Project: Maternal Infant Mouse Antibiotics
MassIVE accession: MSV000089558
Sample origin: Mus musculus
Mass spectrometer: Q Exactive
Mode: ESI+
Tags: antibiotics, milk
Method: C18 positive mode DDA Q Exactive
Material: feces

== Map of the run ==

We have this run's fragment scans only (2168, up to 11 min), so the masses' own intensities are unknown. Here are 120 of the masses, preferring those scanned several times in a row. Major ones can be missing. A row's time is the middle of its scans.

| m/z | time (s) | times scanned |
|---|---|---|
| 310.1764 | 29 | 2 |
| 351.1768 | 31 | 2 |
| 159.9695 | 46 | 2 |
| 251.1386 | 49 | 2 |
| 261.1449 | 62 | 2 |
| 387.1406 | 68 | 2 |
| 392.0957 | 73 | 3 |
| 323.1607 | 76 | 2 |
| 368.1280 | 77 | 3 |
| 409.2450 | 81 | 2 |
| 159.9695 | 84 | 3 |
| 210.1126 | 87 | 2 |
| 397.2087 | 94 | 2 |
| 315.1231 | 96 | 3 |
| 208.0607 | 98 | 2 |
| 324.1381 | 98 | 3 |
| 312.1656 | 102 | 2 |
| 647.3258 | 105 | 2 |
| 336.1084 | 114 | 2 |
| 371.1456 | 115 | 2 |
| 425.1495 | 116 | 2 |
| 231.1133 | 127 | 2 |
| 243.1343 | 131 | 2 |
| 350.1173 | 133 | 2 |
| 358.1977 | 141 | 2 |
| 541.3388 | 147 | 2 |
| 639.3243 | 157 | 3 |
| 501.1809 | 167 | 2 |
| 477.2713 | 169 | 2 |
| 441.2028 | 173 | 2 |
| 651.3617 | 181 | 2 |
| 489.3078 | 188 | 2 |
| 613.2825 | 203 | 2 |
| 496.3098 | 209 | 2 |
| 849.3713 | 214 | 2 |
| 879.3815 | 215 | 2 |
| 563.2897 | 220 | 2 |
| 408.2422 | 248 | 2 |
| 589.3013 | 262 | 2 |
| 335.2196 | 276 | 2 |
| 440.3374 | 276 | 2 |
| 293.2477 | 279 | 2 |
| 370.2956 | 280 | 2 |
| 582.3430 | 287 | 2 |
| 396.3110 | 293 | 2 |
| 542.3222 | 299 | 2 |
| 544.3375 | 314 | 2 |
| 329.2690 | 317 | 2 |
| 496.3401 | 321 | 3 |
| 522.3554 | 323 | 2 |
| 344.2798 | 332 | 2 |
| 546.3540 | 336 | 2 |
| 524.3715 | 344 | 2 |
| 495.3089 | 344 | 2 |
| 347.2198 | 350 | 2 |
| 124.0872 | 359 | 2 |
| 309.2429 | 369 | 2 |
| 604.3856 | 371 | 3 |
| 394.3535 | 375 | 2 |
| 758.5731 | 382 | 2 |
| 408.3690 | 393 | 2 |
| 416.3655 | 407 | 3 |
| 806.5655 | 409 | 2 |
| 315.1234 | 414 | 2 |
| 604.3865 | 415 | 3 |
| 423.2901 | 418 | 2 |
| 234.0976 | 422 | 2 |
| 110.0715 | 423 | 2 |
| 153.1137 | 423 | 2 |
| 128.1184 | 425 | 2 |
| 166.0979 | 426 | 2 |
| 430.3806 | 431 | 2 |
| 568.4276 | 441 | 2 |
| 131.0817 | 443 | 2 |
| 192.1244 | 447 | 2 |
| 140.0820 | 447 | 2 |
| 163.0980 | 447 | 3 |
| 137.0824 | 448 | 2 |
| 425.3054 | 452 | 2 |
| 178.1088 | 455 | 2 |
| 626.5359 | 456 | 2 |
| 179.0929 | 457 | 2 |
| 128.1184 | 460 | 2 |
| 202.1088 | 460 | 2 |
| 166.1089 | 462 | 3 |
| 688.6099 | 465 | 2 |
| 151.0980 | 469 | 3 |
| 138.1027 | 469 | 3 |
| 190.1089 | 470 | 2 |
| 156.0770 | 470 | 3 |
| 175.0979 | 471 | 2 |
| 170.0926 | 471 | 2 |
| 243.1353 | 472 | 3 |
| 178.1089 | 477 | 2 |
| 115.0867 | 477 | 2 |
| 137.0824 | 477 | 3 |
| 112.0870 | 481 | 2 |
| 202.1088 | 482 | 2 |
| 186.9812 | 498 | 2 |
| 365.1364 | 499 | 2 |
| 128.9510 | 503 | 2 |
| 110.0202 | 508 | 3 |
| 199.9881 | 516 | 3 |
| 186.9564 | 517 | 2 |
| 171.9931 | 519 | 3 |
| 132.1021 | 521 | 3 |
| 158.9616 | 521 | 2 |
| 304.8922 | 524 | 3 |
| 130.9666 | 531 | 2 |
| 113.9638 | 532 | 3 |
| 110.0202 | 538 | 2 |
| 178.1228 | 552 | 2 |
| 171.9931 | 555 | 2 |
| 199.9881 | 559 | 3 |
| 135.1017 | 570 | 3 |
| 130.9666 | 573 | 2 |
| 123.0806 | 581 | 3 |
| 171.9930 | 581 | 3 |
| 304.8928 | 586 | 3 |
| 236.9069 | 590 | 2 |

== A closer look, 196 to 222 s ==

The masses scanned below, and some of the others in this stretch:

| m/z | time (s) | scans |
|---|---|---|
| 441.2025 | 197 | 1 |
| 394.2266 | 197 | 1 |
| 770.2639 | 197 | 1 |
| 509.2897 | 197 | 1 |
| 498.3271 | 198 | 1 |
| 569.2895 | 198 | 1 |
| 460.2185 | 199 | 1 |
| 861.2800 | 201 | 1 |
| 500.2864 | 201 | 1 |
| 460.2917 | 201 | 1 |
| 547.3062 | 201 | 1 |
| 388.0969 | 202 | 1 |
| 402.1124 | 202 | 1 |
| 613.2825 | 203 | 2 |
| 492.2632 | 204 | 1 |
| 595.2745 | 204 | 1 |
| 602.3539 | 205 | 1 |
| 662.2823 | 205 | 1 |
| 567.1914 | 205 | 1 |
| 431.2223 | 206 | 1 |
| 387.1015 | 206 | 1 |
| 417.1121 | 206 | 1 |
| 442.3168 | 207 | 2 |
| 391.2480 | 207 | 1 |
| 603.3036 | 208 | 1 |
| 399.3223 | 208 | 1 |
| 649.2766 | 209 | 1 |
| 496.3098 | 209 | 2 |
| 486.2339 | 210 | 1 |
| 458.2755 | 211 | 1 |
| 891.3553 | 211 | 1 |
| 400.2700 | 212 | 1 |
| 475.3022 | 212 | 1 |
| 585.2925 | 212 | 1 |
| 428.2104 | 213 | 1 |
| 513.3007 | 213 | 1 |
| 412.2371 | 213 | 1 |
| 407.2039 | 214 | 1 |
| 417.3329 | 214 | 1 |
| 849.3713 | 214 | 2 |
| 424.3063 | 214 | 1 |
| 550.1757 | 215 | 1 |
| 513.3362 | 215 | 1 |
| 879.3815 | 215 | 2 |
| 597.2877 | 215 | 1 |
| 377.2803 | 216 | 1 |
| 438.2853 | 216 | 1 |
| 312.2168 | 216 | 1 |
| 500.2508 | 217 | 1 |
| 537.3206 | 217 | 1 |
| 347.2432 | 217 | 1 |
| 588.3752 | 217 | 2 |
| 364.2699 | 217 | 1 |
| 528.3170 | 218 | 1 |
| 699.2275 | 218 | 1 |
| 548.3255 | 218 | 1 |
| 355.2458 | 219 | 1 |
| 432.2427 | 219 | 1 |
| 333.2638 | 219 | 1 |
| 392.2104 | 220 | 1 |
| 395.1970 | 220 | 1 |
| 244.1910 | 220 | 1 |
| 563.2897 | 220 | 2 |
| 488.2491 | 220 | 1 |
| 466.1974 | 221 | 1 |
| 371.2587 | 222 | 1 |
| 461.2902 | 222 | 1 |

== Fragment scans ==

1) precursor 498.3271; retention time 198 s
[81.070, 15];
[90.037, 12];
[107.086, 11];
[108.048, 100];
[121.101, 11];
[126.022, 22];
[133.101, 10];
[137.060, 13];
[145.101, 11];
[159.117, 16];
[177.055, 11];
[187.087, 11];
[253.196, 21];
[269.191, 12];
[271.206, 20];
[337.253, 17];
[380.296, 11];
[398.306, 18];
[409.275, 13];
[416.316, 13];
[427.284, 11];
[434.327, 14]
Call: Likely formula C27H47NO5S ([M+H]+, ion C27H48NO5S+).
Assigned peaks: 81.070: C6H9+; 90.037: C3H8NS+; 107.086: C8H11+; 108.048: C3H10NOS+; 121.101: C9H13+; 126.022: C2H8NO3S+; 133.101: C10H13+; 137.060: C8H9O2+; 145.101: C11H13+; 159.117: C12H15+; 177.055: C10H9O3+; 253.196: C19H25+; 269.191: C19H25O+; 271.206: C19H27O+; 337.253: C24H33O+; 380.296: C26H38NO+; 398.306: C26H40NO2+; 416.316: C26H42NO3+; 434.327: C26H44NO4+

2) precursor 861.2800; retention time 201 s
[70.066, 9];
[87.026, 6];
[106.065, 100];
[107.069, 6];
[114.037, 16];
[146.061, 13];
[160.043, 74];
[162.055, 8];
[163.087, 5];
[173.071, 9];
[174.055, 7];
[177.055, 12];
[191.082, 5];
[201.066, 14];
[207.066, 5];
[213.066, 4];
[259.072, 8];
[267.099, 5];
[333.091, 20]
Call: Small ions: 106.065 C7H8N+, 70.066 C4H8N+. No confident formula. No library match.

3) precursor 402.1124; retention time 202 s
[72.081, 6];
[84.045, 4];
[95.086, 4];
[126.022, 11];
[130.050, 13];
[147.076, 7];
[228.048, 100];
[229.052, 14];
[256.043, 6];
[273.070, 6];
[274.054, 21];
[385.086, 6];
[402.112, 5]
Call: Formula only (level 4): C19H19N3O5S, [M+H]+.
Assigned peaks: 72.081: C4H10N+; 84.045: C4H6NO+; 95.086: C7H11+; 126.022: C2H8NO3S+; 130.050: C5H8NO3+; 147.076: C5H11N2O3+; 228.048: C13H10NOS+; 256.043: C14H10NO2S+; 273.070: C14H13N2O2S+; 274.054: C14H12NO3S+; 385.086: C19H17N2O5S+; 402.112: precursor

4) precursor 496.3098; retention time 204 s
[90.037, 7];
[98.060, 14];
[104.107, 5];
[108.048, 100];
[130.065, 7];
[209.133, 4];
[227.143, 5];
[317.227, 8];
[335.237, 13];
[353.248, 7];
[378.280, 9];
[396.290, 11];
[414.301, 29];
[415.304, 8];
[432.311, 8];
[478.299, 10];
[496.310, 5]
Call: Composition C27H46NO5S+; not identified further.
Assigned peaks: 90.037: C3H8NS+; 98.060: C5H8NO+; 104.107: C5H14NO+; 108.048: C3H10NOS+; 130.065: C9H8N+; 209.133: C16H17+; 227.143: C16H19O+; 317.227: C24H29+; 335.237: C24H31O+; 353.248: C24H33O2+; 378.280: C26H36NO+; 396.290: C26H38NO2+; 414.301: C26H40NO3+; 432.311: C26H42NO4+; 478.299: C27H44NO4S+; 496.310: precursor

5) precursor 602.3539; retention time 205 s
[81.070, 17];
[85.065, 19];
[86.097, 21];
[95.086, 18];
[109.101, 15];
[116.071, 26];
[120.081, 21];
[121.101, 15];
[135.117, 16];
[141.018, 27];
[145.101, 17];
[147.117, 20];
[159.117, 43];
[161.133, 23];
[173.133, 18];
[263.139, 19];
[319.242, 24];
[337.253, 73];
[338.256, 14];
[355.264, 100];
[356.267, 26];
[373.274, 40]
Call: Composition C30H52NO11+; not identified further.
Assigned peaks: 81.070: C6H9+; 85.065: C5H9O+; 95.086: C7H11+; 109.101: C8H13+; 121.101: C9H13+; 135.117: C10H15+; 141.018: C6H5O4+; 145.101: C11H13+; 147.117: C11H15+; 159.117: C12H15+; 161.133: C12H17+; 173.133: C13H17+; 319.242: C24H31+; 373.274: C24H37O3+

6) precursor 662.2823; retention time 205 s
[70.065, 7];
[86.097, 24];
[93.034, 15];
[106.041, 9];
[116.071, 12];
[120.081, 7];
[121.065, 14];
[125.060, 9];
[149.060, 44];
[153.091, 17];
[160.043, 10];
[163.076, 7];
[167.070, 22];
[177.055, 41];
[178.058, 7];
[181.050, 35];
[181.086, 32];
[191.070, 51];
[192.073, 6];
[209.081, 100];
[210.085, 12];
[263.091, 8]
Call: Composition C33H44NO13+; not identified further.
Assigned peaks: 93.034: C6H5O+; 121.065: C8H9O+; 125.060: C7H9O2+; 149.060: C9H9O2+; 153.091: C9H13O2+; 163.076: C10H11O2+; 167.070: C9H11O3+; 177.055: C10H9O3+; 181.050: C9H9O4+; 181.086: C10H13O3+; 191.070: C11H11O3+; 209.081: C11H13O4+; 263.091: C14H15O5+

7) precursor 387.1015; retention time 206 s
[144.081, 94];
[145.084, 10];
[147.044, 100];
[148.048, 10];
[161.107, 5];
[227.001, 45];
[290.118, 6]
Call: Likely formula C19H18N2O5S ([M+H]+, ion C19H19N2O5S+).
Assigned peaks: 144.081: C10H10N+; 147.044: C9H7O2+; 161.107: C10H13N2+; 227.001: C9H7O5S+; 290.118: C19H16NO2+
Chance of each structure for C19H18N2O5S [M+H]+: O=C(C=Cc1ccc(OS(=O)(=O)O)cc1)NCCc1c[nH]c2ccccc12 (in silico) 22%; none of these 78%

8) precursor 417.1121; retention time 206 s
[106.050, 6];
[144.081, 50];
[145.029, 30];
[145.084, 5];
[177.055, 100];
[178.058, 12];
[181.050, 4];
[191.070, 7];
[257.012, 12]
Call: Likely formula C20H20N2O6S ([M+H]+, ion C20H21N2O6S+).
Assigned peaks: 106.050: C3H8NO3+; 144.081: C10H10N+; 145.029: C9H5O2+; 177.055: C10H9O3+; 181.050: C9H9O4+; 191.070: C11H11O3+; 257.012: C10H9O6S+
Chance of each structure for C20H20N2O6S [M+H]+: COc1cc(C=CC(=O)NCCc2c[nH]c3ccccc23)ccc1OS(=O)(=O)O (in silico) 22%; none of these 78%

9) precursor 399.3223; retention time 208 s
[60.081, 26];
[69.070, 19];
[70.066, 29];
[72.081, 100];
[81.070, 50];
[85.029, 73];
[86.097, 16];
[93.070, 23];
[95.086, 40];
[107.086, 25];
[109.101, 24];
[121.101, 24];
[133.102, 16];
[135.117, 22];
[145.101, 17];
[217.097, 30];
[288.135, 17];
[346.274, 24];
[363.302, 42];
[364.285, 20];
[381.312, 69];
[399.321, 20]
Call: Likely formula C22H42N2O4 ([M+H]+, ion C22H43N2O4+).
Assigned peaks: 60.081: C3H10N+; 69.070: C5H9+; 70.066: C4H8N+; 72.081: C4H10N+; 81.070: C6H9+; 85.029: C4H5O2+; 86.097: C5H12N+; 93.070: C7H9+; 95.086: C7H11+; 107.086: C8H11+; 109.101: C8H13+; 121.101: C9H13+; 133.102: C10H13+; 135.117: C10H15+; 145.101: C11H13+; 346.274: C22H36NO2+; 363.302: C22H39N2O2+; 364.285: C22H38NO3+; 381.312: C22H41N2O3+; 399.321: precursor

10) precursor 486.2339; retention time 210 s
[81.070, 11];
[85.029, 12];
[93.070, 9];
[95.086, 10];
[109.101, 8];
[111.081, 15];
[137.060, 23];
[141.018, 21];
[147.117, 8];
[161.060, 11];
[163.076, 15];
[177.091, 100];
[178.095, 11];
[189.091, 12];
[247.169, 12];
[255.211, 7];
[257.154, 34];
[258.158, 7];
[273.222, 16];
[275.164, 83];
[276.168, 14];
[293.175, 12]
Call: Likely formula C23H32O10 ([M+NH4]+, ion C23H36NO10+).
Assigned peaks: 81.070: C6H9+; 85.029: C4H5O2+; 93.070: C7H9+; 95.086: C7H11+; 109.101: C8H13+; 111.081: C7H11O+; 137.060: C8H9O2+; 141.018: C6H5O4+; 147.117: C11H15+; 161.060: C10H9O2+; 163.076: C10H11O2+; 177.091: C11H13O2+; 189.091: C12H13O2+; 247.169: C16H23O2+; 255.211: C19H27+; 257.154: C17H21O2+; 273.222: C19H29O+; 275.164: C17H23O3+; 293.175: C17H25O4+

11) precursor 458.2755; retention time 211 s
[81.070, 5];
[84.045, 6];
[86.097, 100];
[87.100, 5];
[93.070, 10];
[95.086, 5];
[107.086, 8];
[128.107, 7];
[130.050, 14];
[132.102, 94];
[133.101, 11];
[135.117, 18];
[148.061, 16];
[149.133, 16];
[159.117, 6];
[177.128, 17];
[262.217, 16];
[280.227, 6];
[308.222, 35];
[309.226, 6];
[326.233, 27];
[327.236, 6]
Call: Composition C23H40NO8+; not identified further.
Assigned peaks: 81.070: C6H9+; 84.045: C4H6NO+; 86.097: C5H12N+; 93.070: C7H9+; 95.086: C7H11+; 107.086: C8H11+; 128.107: C7H14NO+; 130.050: C5H8NO3+; 132.102: C6H14NO2+; 133.101: C10H13+; 135.117: C10H15+; 148.061: C5H10NO4+; 149.133: C11H17+; 159.117: C12H15+; 177.128: C12H17O+; 262.217: C17H28NO+; 280.227: C17H30NO2+; 308.222: C18H30NO3+; 326.233: C18H32NO4+

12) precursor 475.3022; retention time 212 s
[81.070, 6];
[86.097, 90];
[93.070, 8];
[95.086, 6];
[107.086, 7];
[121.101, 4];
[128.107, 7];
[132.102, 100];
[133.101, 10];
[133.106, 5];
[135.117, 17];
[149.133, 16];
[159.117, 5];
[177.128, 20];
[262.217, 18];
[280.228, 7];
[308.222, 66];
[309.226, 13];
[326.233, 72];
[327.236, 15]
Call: Likely formula C23H39NO8 ([M+NH4]+, ion C23H43N2O8+).
Assigned peaks: 81.070: C6H9+; 86.097: C5H12N+; 93.070: C7H9+; 95.086: C7H11+; 107.086: C8H11+; 121.101: C9H13+; 128.107: C7H14NO+; 132.102: C6H14NO2+; 133.101: C10H13+; 135.117: C10H15+; 149.133: C11H17+; 159.117: C12H15+; 177.128: C12H17O+; 262.217: C17H28NO+; 280.228: C17H30NO2+; 308.222: C18H30NO3+; 326.233: C18H32NO4+
Chance of each structure for C23H39NO8 [M+NH4]+: CCC=CCC1C(CC(=O)NC(C(=O)O)C(C)CC)CCC1OC1OCC(O)C(O)C1O (in silico) 10%; none of these 90%

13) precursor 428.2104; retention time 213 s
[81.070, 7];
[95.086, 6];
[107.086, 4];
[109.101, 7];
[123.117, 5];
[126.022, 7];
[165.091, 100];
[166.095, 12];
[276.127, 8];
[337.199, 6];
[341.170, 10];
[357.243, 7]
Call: Composition C21H34NO6S+; not identified further.
Assigned peaks: 81.070: C6H9+; 95.086: C7H11+; 107.086: C8H11+; 109.101: C8H13+; 123.117: C9H15+; 126.022: C2H8NO3S+; 165.091: C10H13O2+; 276.127: C12H22NO4S+

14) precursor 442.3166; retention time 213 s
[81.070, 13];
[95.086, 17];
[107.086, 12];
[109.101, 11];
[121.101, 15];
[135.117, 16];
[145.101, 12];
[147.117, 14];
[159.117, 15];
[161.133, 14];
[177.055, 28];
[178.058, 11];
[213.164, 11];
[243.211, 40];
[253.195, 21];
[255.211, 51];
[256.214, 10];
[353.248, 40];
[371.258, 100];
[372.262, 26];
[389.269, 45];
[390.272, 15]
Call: Likely formula C24H40O6 ([M+NH4]+, ion C24H44NO6+).
Assigned peaks: 81.070: C6H9+; 95.086: C7H11+; 107.086: C8H11+; 109.101: C8H13+; 121.101: C9H13+; 135.117: C10H15+; 145.101: C11H13+; 147.117: C11H15+; 159.117: C12H15+; 161.133: C12H17+; 177.055: C10H9O3+; 213.164: C16H21+; 243.211: C18H27+; 353.248: C24H33O2+; 371.258: C24H35O3+; 389.269: C24H37O4+

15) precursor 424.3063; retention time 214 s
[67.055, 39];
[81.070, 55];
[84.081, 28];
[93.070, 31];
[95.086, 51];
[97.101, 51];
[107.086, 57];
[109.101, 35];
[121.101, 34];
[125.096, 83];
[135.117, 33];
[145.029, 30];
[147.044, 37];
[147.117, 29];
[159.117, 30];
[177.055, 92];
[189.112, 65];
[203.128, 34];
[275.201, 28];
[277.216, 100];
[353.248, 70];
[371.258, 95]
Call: Composition C24H42NO5+; not identified further.
Assigned peaks: 67.055: C5H7+; 81.070: C6H9+; 93.070: C7H9+; 95.086: C7H11+; 97.101: C7H13+; 107.086: C8H11+; 109.101: C8H13+; 121.101: C9H13+; 125.096: C8H13O+; 135.117: C10H15+; 145.029: C9H5O2+; 147.044: C9H7O2+; 147.117: C11H15+; 159.117: C12H15+; 177.055: C10H9O3+; 189.112: C9H17O4+; 203.128: C10H19O4+; 275.201: C18H27O2+; 277.216: C18H29O2+; 353.248: C24H33O2+; 371.258: C24H35O3+

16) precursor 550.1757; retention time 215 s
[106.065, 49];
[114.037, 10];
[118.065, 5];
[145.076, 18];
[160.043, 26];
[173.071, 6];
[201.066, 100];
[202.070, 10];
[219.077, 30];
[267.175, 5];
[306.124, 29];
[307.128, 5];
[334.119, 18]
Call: Likely formula C27H27N5O6S ([M+H]+, ion C27H28N5O6S+).
Assigned peaks: 106.065: C7H8N+; 114.037: C5H8NS+; 118.065: C8H8N+; 145.076: C9H9N2+; 160.043: C6H10NO2S+; 173.071: C10H9N2O+; 219.077: C11H11N2O3+

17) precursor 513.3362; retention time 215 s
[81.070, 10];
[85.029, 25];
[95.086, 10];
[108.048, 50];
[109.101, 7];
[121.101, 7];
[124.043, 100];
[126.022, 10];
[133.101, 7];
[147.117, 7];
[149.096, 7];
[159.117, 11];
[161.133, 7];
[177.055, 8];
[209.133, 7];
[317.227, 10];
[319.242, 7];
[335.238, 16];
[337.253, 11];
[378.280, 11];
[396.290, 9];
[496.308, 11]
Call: Best ion formula, uncertain: C27H49N2O5S+.
Assigned peaks: 81.070: C6H9+; 85.029: C4H5O2+; 95.086: C7H11+; 108.048: C3H10NOS+; 109.101: C8H13+; 121.101: C9H13+; 124.043: C3H10NO2S+; 126.022: C2H8NO3S+; 133.101: C10H13+; 147.117: C11H15+; 149.096: C10H13O+; 159.117: C12H15+; 161.133: C12H17+; 177.055: C10H9O3+; 396.290: C26H38NO2+; 496.308: C27H46NO5S+
Chance of each structure for C27H45NO5S [M+NH4]+: CC(CCC(=O)NCCS(=O)(=O)O)C1CCC2C3CCC4CC(C=O)CCC4(C)C3CCC12C (in silico) 12%; none of these 88%

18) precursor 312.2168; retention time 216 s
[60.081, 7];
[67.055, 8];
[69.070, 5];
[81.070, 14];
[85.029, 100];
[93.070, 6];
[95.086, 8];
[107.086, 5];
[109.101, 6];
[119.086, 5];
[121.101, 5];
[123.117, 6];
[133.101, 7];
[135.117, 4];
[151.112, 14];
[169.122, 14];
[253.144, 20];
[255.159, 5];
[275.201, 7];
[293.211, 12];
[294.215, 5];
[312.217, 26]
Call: [M+H]+ of CAR 10:2, C17H29NO4 (rule-based lipid annotation).
Assigned peaks: 60.081: C3H10N+; 67.055: C5H7+; 69.070: C5H9+; 81.070: C6H9+; 85.029: C4H5O2+; 93.070: C7H9+; 95.086: C7H11+; 107.086: C8H11+; 109.101: C8H13+; 119.086: C9H11+; 121.101: C9H13+; 123.117: C9H15+; 133.101: C10H13+; 135.117: C10H15+; 151.112: C10H15O+; 169.122: C10H17O2+; 253.144: C14H21O4+; 255.159: C14H23O4+; 312.217: precursor

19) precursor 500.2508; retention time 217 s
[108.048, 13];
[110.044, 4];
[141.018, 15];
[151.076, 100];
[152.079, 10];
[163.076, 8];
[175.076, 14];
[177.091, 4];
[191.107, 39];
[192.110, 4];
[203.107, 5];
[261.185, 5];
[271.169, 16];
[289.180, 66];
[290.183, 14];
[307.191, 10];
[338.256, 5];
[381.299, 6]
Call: Likely formula C24H34O10 ([M+NH4]+, ion C24H38NO10+).
Assigned peaks: 141.018: C6H5O4+; 151.076: C9H11O2+; 163.076: C10H11O2+; 175.076: C11H11O2+; 177.091: C11H13O2+; 191.107: C12H15O2+; 203.107: C13H15O2+; 261.185: C17H25O2+; 271.169: C18H23O2+; 289.180: C18H25O3+; 307.191: C18H27O4+

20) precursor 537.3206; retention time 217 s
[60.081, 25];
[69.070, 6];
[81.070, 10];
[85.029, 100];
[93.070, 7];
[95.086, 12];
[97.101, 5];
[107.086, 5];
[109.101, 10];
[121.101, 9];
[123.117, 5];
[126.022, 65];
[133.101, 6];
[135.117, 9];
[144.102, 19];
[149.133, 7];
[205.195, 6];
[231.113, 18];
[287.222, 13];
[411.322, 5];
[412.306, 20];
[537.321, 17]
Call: Likely formula C25H48N2O8S ([M+H]+, ion C25H49N2O8S+). Class: Fatty Acyls.
Assigned peaks: 60.081: C3H10N+; 69.070: C5H9+; 81.070: C6H9+; 85.029: C4H5O2+; 93.070: C7H9+; 95.086: C7H11+; 97.101: C7H13+; 107.086: C8H11+; 109.101: C8H13+; 121.101: C9H13+; 123.117: C9H15+; 126.022: C2H8NO3S+; 133.101: C10H13+; 135.117: C10H15+; 144.102: C7H14NO2+; 149.133: C11H17+; 205.195: C15H25+; 231.113: C13H15N2O2+; 287.222: C16H31O4+; 411.322: C23H43N2O4+; 412.306: C23H42NO5+; 537.321: precursor
Chance of each structure for C25H48N2O8S [M+H]+: C[N+](C)(C)CC(CC(=O)[O-])OC(=O)CCCCCCCCCCCCCCC(=O)NCCS(=O)(=O)O (in silico) 21%; none of these 79%

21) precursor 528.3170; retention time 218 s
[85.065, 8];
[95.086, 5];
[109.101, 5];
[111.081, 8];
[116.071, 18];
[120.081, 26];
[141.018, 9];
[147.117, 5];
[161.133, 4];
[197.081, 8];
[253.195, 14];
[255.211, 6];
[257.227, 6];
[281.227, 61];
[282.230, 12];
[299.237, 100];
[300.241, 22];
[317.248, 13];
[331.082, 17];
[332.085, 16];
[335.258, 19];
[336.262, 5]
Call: Composition C27H46NO9+; not identified further.
Assigned peaks: 85.065: C5H9O+; 95.086: C7H11+; 109.101: C8H13+; 111.081: C7H11O+; 141.018: C6H5O4+; 147.117: C11H15+; 161.133: C12H17+; 197.081: C10H13O4+; 253.195: C19H25+; 255.211: C19H27+; 257.227: C19H29+; 281.227: C21H29+; 299.237: C21H31O+; 317.248: C21H33O2+; 335.258: C21H35O3+

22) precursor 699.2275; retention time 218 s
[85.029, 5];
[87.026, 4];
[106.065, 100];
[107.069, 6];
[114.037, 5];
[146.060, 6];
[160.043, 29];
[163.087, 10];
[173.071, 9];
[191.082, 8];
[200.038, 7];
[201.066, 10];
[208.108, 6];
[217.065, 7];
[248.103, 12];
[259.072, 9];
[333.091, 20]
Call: Composition C32H39N6O8S2+; not identified further.
Assigned peaks: 85.029: C4H5O2+; 87.026: C4H7S+; 106.065: C7H8N+; 114.037: C5H8NS+; 146.060: C9H8NO+; 160.043: C6H10NO2S+; 163.087: C9H11N2O+; 173.071: C10H9N2O+; 191.082: C10H11N2O2+; 200.038: C8H10NO3S+; 208.108: C10H14N3O2+; 248.103: C12H14N3O3+

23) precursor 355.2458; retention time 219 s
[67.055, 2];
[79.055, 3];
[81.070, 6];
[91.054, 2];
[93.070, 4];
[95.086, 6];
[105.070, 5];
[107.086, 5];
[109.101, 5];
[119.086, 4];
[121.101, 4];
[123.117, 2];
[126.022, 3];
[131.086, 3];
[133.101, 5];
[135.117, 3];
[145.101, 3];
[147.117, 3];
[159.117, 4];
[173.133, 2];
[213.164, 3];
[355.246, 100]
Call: Likely formula C18H36O5 ([M+Na]+, ion C18H36NaO5+). This ion alone may not settle the call.
Assigned peaks: 67.055: C5H7+; 79.055: C6H7+; 81.070: C6H9+; 91.054: C7H7+; 93.070: C7H9+; 95.086: C7H11+; 105.070: C8H9+; 107.086: C8H11+; 109.101: C8H13+; 119.086: C9H11+; 121.101: C9H13+; 123.117: C9H15+; 131.086: C10H11+; 133.101: C10H13+; 135.117: C10H15+; 145.101: C11H13+; 147.117: C11H15+; 159.117: C12H15+; 173.133: C13H17+; 213.164: C16H21+; 355.246: precursor

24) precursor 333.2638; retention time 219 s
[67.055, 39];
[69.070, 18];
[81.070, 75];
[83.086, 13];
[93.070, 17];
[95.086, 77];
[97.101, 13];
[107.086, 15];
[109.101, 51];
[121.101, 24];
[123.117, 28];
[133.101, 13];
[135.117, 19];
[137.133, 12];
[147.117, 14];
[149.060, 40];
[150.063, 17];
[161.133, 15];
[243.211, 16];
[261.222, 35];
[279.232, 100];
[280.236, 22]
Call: Appears at about the same time as scan 23, and together they fit one molecule, C18H36O5, as [M+Na]+ there and [M+H]+ here. That would make the ion C18H37O5+.
Assigned peaks: 67.055: C5H7+; 69.070: C5H9+; 81.070: C6H9+; 83.086: C6H11+; 93.070: C7H9+; 95.086: C7H11+; 97.101: C7H13+; 107.086: C8H11+; 109.101: C8H13+; 121.101: C9H13+; 123.117: C9H15+; 133.101: C10H13+; 135.117: C10H15+; 137.133: C10H17+; 147.117: C11H15+; 161.133: C12H17+; 243.211: C18H27+; 261.222: C18H29O+; 279.232: C18H31O2+
Chance of each structure for C18H36O5 [M+H]+: CCCCCC(O)C(O)CC(O)CCCCCCCCC(=O)O (in silico) 5%; 9,10,13-trihydroxystearic acid, CCCCCC(O)CCC(O)C(O)CCCCCCCC(=O)O 4%; 9,12,13-trihydroxyoctadecanoic acid, CCCCCC(O)C(O)CCC(O)CCCCCCCC(=O)O (in silico) 3%; none of these 88%

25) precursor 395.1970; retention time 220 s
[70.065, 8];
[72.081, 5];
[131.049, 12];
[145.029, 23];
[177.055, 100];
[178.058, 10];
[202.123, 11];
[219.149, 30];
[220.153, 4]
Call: Likely formula C23H26N2O4 ([M+H]+, ion C23H27N2O4+).
Assigned peaks: 70.065: C4H8N+; 72.081: C4H10N+; 131.049: C9H7O+; 145.029: C9H5O2+; 177.055: C10H9O3+; 202.123: C13H16NO+; 219.149: C13H19N2O+
Chance of each structure for C23H26N2O4 [M+H]+: COc1cc(C=CC(=O)N(CCCCN)C(=O)C=Cc2ccccc2)ccc1O (in silico) 9%; COc1cc(C=CC(O)=NCCCCNC(=O)C=Cc2ccccc2)ccc1O (in silico) 5%; none of these 86%

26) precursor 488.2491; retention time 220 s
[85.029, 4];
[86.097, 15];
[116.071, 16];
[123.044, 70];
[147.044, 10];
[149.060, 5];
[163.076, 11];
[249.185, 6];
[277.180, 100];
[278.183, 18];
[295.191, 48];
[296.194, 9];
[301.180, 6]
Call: Likely formula C23H34O10 ([M+NH4]+, ion C23H38NO10+).
Assigned peaks: 85.029: C4H5O2+; 123.044: C7H7O2+; 147.044: C9H7O2+; 149.060: C9H9O2+; 163.076: C10H11O2+; 249.185: C16H25O2+; 277.180: C17H25O3+; 295.191: C17H27O4+
Chance of each structure for C23H34O10 [M+NH4]+: O=C(O)CCCCCCCCCCc1cc(O)cc(OC2OC(C(=O)O)C(O)C(O)C2O)c1 (in silico) 12%; none of these 88%

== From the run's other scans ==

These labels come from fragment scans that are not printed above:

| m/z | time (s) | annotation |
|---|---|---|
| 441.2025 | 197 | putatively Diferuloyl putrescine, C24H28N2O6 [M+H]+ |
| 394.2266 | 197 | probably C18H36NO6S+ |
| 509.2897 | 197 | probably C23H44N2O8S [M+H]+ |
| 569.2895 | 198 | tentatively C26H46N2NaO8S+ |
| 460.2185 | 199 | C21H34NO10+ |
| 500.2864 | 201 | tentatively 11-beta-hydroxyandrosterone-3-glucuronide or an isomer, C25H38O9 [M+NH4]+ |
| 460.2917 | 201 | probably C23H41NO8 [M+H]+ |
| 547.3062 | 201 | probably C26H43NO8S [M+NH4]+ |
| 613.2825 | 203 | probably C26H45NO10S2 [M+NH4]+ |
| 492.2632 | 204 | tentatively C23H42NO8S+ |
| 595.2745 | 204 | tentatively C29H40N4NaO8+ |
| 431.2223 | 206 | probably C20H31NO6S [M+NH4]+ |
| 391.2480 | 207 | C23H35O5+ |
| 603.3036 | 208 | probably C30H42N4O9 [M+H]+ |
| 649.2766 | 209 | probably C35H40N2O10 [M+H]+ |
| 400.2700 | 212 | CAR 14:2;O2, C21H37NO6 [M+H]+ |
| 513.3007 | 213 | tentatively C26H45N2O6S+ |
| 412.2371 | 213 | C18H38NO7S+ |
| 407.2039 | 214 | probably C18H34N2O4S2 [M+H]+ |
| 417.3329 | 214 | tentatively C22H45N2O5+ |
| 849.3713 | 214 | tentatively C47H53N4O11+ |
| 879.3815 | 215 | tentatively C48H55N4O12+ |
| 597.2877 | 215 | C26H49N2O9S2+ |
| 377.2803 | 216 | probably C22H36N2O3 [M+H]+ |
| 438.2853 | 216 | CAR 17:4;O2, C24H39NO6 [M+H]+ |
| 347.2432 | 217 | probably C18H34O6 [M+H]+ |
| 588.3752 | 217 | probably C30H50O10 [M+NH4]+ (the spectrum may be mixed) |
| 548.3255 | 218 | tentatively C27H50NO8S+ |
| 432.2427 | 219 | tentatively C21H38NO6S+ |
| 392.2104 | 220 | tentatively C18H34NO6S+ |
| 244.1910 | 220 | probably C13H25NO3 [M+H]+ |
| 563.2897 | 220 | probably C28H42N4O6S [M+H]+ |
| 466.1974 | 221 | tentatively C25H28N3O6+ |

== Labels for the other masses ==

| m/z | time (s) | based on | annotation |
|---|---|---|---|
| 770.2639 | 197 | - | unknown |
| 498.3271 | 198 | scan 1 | probably C27H47NO5S [M+H]+ |
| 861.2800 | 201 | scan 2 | unknown |
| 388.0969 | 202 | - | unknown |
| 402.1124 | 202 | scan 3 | probably C19H19N3O5S [M+H]+ |
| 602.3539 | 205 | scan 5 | C30H52NO11+ |
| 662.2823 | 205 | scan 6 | C33H44NO13+ |
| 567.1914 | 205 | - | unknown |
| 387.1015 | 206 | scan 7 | probably C19H18N2O5S [M+H]+ |
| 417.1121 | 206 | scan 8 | probably C20H20N2O6S [M+H]+ |
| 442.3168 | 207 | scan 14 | probably C24H40O6 [M+NH4]+ |
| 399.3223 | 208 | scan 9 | probably C22H42N2O4 [M+H]+ |
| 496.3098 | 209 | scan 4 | C27H46NO5S+ |
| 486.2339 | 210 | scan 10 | probably C23H32O10 [M+NH4]+ |
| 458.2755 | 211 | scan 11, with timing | probably [M+H]+ of the molecule that gives 475.3022 (C23H39NO8) |
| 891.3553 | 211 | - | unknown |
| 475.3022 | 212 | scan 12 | probably C23H39NO8 [M+NH4]+ |
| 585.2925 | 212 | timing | probably [M+H-H2O]+ of the molecule that gives 603.3036 (C30H42N4O9) |
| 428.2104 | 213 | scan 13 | C21H34NO6S+ |
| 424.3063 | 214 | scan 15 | C24H42NO5+ |
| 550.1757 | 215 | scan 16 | probably C27H27N5O6S [M+H]+ |
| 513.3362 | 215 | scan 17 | tentatively C27H49N2O5S+ |
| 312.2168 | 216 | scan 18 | CAR 10:2, C17H29NO4 [M+H]+ |
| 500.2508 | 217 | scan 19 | probably C24H34O10 [M+NH4]+ |
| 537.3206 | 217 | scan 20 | probably C25H48N2O8S [M+H]+ |
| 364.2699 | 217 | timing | probably [M+NH4]+ of the molecule that gives 347.2432 (C18H34O6) |
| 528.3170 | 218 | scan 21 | C27H46NO9+ |
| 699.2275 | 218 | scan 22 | C32H39N6O8S2+ |
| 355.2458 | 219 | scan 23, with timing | probably [M+Na]+ of the molecule that gives 333.2638 (C18H36O5) |
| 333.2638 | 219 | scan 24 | probably C18H36O5 [M+H]+ |
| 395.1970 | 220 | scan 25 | probably C23H26N2O4 [M+H]+ |
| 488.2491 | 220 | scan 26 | probably C23H34O10 [M+NH4]+ |
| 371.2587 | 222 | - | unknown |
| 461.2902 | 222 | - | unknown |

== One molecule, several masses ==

- At 208 s, 2 masses probably come from one molecule, C30H42N4O9: 603.3036 [M+H]+ and 585.2925 [M+H-H2O]+.
- At 212 s, 2 masses probably come from one molecule, C23H39NO8: 475.3022 [M+NH4]+ and 458.2755 [M+H]+.
- At 217 s, 2 masses probably come from one molecule, C18H34O6: 347.2432 [M+H]+ and 364.2699 [M+NH4]+.
- At 219 s, 2 masses probably come from one molecule, C18H36O5: 333.2638 [M+H]+ and 355.2458 [M+Na]+.